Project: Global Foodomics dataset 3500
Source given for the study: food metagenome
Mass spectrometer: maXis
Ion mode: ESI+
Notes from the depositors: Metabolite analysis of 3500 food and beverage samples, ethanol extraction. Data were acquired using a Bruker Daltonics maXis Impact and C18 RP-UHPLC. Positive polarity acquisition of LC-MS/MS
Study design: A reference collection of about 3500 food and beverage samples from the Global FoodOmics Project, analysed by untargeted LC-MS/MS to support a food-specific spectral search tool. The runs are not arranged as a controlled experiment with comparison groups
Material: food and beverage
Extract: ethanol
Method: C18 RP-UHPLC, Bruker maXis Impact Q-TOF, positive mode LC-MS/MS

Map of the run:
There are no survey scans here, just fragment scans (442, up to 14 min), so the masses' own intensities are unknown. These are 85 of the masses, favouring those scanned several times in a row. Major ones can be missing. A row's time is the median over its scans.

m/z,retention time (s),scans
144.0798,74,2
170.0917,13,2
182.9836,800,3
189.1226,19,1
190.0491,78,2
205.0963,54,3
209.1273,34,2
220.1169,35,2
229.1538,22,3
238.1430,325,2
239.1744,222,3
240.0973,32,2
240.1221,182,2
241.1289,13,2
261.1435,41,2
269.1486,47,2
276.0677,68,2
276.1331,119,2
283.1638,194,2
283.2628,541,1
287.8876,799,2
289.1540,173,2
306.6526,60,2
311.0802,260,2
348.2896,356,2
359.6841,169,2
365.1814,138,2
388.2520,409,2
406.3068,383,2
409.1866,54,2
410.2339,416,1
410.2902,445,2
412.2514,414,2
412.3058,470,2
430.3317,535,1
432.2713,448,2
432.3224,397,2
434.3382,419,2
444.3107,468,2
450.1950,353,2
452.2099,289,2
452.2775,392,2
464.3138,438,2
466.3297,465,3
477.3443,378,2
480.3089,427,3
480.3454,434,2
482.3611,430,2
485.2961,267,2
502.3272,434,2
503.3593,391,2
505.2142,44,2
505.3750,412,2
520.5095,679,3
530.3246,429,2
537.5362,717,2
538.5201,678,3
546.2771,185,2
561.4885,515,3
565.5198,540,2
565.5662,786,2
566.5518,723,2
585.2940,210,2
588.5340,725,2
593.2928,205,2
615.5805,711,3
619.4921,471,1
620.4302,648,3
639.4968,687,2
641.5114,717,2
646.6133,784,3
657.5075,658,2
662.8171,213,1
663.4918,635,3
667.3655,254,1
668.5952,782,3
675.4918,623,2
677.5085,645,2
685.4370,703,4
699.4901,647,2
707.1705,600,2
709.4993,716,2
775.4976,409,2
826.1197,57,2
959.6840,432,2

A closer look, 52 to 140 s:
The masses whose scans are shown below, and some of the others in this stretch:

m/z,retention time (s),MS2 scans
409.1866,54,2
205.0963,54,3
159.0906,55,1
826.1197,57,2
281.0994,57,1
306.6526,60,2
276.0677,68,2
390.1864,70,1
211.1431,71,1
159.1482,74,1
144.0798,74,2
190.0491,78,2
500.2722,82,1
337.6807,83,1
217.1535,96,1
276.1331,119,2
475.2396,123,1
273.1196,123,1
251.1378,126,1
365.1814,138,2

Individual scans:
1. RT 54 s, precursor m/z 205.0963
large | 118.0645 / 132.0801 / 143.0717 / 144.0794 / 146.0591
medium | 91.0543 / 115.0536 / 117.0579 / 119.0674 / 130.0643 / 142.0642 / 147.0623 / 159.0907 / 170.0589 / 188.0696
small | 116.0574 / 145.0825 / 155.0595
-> [M+H]+, C11H12N2O2, NC(Cc1c[nH]c2ccccc12)C(=O)O, Tryptophan [level 2].
Fragment ions:
- m/z 91.0543 C7H7+
- m/z 115.0536 C9H7+
- m/z 118.0645 C8H8N+ (*c1c[nH]c2ccccc12)
- m/z 130.0643 C9H8N+ indolylmethyl (quinolinium)
- m/z 132.0801 C9H10N+ (*Cc1c[nH]c2ccccc12)
- m/z 142.0642 C10H8N+
- m/z 144.0794 C10H10N+
- m/z 146.0591 C9H8NO+
- m/z 159.0907 C10H11N2+ tryptophan immonium
- m/z 170.0589 C11H8NO+
- m/z 188.0696 C11H10NO2+

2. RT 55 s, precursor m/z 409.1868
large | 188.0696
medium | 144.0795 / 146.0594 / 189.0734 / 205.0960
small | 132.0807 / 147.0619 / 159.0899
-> Appears at about the same time as scan 1, and together they fit one molecule, C11H12N2O2, as [M+H]+ there and [2M+H]+ here. The ion is then C22H25N4O4+.
Fragment ions:
- m/z 144.0795 C10H10N+
- m/z 146.0594 C9H8NO+
- m/z 159.0899 C10H11N2+
- m/z 188.0696 C11H10NO2+
- m/z 205.0960 C11H13N2O2+

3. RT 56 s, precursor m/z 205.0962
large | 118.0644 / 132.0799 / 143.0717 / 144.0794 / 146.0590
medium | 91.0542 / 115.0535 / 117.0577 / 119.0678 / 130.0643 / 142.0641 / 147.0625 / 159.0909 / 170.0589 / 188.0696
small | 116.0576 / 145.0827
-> [M+H]+ of Tryptophan (C11H12N2O2); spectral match. c1cccc2[nH]cc(CC(N)C(=O)O)c12.
Fragment ions:
- m/z 91.0542 C7H7+
- m/z 115.0535 C9H7+
- m/z 118.0644 C8H8N+ (*c1c[nH]c2ccccc12)
- m/z 130.0643 C9H8N+ indolylmethyl (quinolinium)
- m/z 132.0799 C9H10N+ (*Cc1c[nH]c2ccccc12)
- m/z 142.0641 C10H8N+
- m/z 144.0794 C10H10N+
- m/z 146.0590 C9H8NO+
- m/z 159.0909 C10H11N2+ tryptophan immonium
- m/z 170.0589 C11H8NO+
- m/z 188.0696 C11H10NO2+

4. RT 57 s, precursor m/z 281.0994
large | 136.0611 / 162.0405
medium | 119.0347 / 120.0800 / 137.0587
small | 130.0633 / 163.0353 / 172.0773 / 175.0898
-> Tentatively 3-hydroxy-2-(7H-purin-6-ylcarbamoylamino)butanoic acid, CC(O)C(NC(=O)Nc1ncnc2nc[nH]c12)C(=O)O (C10H12N6O4, [M+H]+). (p = 0.63).
Fragment ions:
- m/z 162.0405 C6H4N5O+
Ranked candidates for C10H12N6O4 [M+H]+:
- 0.63 3-hydroxy-2-(7H-purin-6-ylcarbamoylamino)butanoic acid, CC(O)C(NC(=O)Nc1ncnc2nc[nH]c12)C(=O)O
- 0.37 something else

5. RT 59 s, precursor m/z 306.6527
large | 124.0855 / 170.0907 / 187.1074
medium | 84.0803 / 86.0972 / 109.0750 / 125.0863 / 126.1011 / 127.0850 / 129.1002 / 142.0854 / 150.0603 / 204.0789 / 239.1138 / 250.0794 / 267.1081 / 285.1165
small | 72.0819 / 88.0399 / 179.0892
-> Fragments with one fitting formula: 86.0972 C5H12N+, 84.0803 C5H10N+. Often a marker: 86.0972 (leucine or isoleucine immonium); isomers are possible.

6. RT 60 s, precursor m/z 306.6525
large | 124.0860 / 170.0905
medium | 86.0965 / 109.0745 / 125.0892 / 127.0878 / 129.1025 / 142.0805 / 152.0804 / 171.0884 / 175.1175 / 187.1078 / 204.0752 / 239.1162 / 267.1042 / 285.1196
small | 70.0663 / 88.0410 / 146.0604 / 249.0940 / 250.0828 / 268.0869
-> Fragments with one fitting formula: 86.0965 C5H12N+. Often a marker: 86.0965 (leucine or isoleucine immonium); isomers are possible.

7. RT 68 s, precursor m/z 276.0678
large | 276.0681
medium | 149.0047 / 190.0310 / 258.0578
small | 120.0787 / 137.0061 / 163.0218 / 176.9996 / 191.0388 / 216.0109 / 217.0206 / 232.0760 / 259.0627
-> Likely formula C14H13NO3S ([M+H]+, ion C14H14NO3S+). (p = 0.80).
Fragment ions:
- m/z 137.0061 C7H5OS+
- m/z 149.0047 C8H5OS+
- m/z 163.0218 C9H7OS+
- m/z 176.9996 C9H5O2S+
- m/z 190.0310 C10H8NOS+
- m/z 216.0109 C11H6NO2S+
- m/z 258.0578 C14H12NO2S+
- m/z 276.0681 precursor

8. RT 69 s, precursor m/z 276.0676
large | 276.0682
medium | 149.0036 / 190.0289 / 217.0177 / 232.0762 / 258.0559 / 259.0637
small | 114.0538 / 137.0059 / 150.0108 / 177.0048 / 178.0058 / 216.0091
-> Likely formula C14H13NO3S ([M+H]+, ion C14H14NO3S+). (p = 0.80).
Fragment ions:
- m/z 114.0538 C5H8NO2+
- m/z 137.0059 C7H5OS+
- m/z 149.0036 C8H5OS+
- m/z 216.0091 C11H6NO2S+
- m/z 232.0762 C13H14NOS+
- m/z 258.0559 C14H12NO2S+
- m/z 276.0682 precursor

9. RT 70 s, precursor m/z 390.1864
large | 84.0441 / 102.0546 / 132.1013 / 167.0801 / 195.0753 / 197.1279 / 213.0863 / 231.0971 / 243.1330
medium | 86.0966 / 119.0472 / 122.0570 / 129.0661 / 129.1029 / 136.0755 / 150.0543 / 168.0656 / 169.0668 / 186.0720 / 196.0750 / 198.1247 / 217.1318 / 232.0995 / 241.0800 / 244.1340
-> [M+H]+ of C16H27N3O8; a weak lead is Glu-Glu-Ile, CCC(C)C(NC(=O)C(CCC(=O)O)NC(=O)C(N)CCC(=O)O)C(=O)O or something close to it. (p = 0.52).
Fragment ions:
- m/z 84.0441 C4H6NO+
- m/z 86.0966 C5H12N+
- m/z 102.0546 C4H8NO2+
- m/z 129.0661 C5H9N2O2+
- m/z 129.1029 C6H13N2O+
- m/z 132.1013 C6H14NO2+
- m/z 136.0755 C8H10NO+
- m/z 150.0543 C8H8NO2+
- m/z 167.0801 C8H11N2O2+
- m/z 168.0656 C8H10NO3+
- m/z 186.0720 C3H12N3O6+
- m/z 195.0753 C9H11N2O3+
- m/z 196.0750 C13H10NO+
- m/z 197.1279 C10H17N2O2+
- m/z 213.0863 C9H13N2O4+
- m/z 217.1318 C13H17N2O+
- m/z 231.0971 C9H15N2O5+
- m/z 241.0800 C10H13N2O5+
- m/z 243.1330 C11H19N2O4+

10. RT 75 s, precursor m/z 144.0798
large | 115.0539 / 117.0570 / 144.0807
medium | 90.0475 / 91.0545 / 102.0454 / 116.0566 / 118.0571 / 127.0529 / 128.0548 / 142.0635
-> Ion formula C10H10N+; adduct and structure open. (p = 1.00).
Fragment ions:
- m/z 91.0545 C7H7+
- m/z 115.0539 C9H7+
- m/z 127.0529 C10H7+
- m/z 144.0807 precursor

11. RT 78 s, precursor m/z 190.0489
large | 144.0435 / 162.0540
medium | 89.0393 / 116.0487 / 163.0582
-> Level 2: Kynurenic acid | C10H7NO3 | [M+H]+ | O=C(O)c1cc(=O)c2ccccc2[nH]1 Could also be 1-oxo-1,2-dihydroisoquinoline-3-carboxylic acid (O=C(O)c1cc2ccccc2c(=O)[nH]1).
Fragment ions:
- m/z 89.0393 C7H5+
- m/z 116.0487 C8H6N+
- m/z 144.0435 C9H6NO+
- m/z 162.0540 C9H8NO2+

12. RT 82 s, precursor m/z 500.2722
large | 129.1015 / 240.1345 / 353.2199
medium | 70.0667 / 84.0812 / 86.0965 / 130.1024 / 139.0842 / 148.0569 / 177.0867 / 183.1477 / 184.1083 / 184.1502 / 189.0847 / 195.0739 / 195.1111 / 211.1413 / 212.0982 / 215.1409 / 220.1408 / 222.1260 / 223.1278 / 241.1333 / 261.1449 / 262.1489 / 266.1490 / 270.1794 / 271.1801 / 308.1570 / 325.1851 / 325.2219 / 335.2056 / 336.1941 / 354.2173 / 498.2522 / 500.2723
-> Likely formula C22H37N5O8 ([M+H]+, ion C22H38N5O8+). (p = 0.80).
Fragment ions:
- m/z 84.0812 C5H10N+
- m/z 86.0965 C5H12N+
- m/z 129.1015 C6H13N2O+
- m/z 177.0867 C6H13N2O4+
- m/z 183.1477 C10H19N2O+
- m/z 184.1083 C8H14N3O2+
- m/z 195.1111 C10H15N2O2+
- m/z 222.1260 C16H16N+
- m/z 241.1333 C15H17N2O+
- m/z 261.1449 C11H21N2O5+
- m/z 266.1490 C13H20N3O3+
- m/z 270.1794 C13H24N3O3+
- m/z 354.2173 C21H28N3O2+
- m/z 500.2723 precursor

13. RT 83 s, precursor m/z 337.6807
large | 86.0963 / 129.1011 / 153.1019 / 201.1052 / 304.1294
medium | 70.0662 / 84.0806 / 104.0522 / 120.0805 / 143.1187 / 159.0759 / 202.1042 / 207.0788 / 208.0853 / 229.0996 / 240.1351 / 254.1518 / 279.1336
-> Fragments with one fitting formula: 120.0805 C8H10N+, 86.0963 C5H12N+, 84.0806 C5H10N+. Often a marker: 86.0963 (leucine or isoleucine immonium), 84.0806 (lysine or pipecolate immonium); isomers are possible.

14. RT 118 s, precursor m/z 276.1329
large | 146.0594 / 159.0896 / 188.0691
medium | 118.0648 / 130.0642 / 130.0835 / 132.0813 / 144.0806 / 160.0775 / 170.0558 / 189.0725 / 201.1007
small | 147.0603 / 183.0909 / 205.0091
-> [M+H]+ of C14H17N3O3; probably Alanyl-tryptophan, CC(N)C(=O)NC(Cc1c[nH]c2ccccc12)C(=O)O or a near isomer. (p = 0.71).
Fragment ions:
- m/z 118.0648 C8H8N+
- m/z 130.0642 C9H8N+
- m/z 132.0813 C9H10N+
- m/z 144.0806 C10H10N+
- m/z 146.0594 C9H8NO+
- m/z 170.0558 C6H8N3O3+
- m/z 183.0909 C12H11N2+
- m/z 188.0691 C11H10NO2+
- m/z 201.1007 C12H13N2O+

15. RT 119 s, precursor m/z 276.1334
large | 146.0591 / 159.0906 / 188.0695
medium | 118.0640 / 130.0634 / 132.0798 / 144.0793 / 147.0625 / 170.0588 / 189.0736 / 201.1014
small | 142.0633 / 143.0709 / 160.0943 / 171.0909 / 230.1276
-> [M+H]+ of C14H17N3O3; probably Alanyl-tryptophan, CC(N)C(=O)NC(Cc1c[nH]c2ccccc12)C(=O)O or a near isomer. (p = 0.71). Likely class: Carboxylic acids and derivatives.
Fragment ions:
- m/z 118.0640 C8H8N+
- m/z 130.0634 C9H8N+
- m/z 132.0798 C9H10N+
- m/z 142.0633 C10H8N+
- m/z 144.0793 C10H10N+
- m/z 146.0591 C9H8NO+
- m/z 159.0906 C10H11N2+
- m/z 170.0588 C11H8NO+
- m/z 171.0909 C11H11N2+
- m/z 188.0695 C11H10NO2+
- m/z 201.1014 C12H13N2O+
- m/z 230.1276 C13H16N3O+

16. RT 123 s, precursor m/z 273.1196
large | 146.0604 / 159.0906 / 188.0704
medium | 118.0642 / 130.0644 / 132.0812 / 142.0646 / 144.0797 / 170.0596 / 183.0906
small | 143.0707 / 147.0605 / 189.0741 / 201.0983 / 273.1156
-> Likely formula C13H18N2O3 ([M+Na]+, ion C13H18N2NaO3+). This ion alone may not settle the call. (p = 0.81).
Fragment ions:
- m/z 118.0642 C8H8N+
- m/z 130.0644 C9H8N+
- m/z 132.0812 C9H10N+
- m/z 142.0646 C10H8N+
- m/z 143.0707 C7H11O3+
- m/z 144.0797 C10H10N+
- m/z 146.0604 C9H8NO+
- m/z 159.0906 C10H11N2+
- m/z 170.0596 C11H8NO+
- m/z 183.0906 C12H11N2+
- m/z 188.0704 C11H10NO2+
- m/z 201.0983 C10H14N2NaO+

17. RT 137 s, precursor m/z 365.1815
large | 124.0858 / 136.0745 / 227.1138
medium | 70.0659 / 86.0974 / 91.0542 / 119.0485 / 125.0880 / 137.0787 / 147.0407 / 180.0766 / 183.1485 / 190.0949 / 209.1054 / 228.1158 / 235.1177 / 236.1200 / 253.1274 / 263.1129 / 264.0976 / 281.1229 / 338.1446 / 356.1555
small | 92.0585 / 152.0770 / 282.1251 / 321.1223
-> Fragments with one fitting formula: 91.0542 C7H7+, 70.0659 C4H8N+. Often a marker: 91.0542 (benzyl or tropylium); isomers are possible.

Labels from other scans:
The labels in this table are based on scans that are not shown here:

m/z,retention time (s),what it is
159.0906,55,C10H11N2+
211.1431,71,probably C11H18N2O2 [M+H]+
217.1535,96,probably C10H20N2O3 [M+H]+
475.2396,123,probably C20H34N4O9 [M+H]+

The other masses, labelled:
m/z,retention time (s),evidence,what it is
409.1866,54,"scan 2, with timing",probably [2M+H]+ of the molecule that gives 205.0963 (putatively Tryptophan)
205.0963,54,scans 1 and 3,"putatively Tryptophan, C11H12N2O2 [M+H]+"
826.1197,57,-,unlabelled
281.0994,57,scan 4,"tentatively 3-hydroxy-2-(7H-purin-6-ylcarbamoylamino)butanoic acid, C10H12N6O4 [M+H]+"
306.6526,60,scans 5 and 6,unlabelled
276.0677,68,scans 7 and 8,probably C14H13NO3S [M+H]+
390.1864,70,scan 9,"tentatively Glu-Glu-Ile or an isomer, C16H27N3O8 [M+H]+"
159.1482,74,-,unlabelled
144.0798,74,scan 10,C10H10N+
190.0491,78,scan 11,"putatively Kynurenic acid or an isomer, C10H7NO3 [M+H]+"
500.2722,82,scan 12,probably C22H37N5O8 [M+H]+
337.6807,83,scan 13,unlabelled
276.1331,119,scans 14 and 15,"likely Alanyl-tryptophan or an isomer, C14H17N3O3 [M+H]+"
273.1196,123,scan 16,probably C13H18N2O3 [M+Na]+
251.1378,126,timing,probably [M+H]+ of the molecule that gives 273.1196 (C13H18N2O3)
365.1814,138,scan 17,unlabelled

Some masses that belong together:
- At 54 s, 2 masses probably come from one molecule, putatively Tryptophan (C11H12N2O2): 205.0963 [M+H]+ and 409.1866 [2M+H]+.
- At 123 s, 2 masses probably come from one molecule, C13H18N2O3: 273.1196 [M+Na]+ and 251.1378 [M+H]+.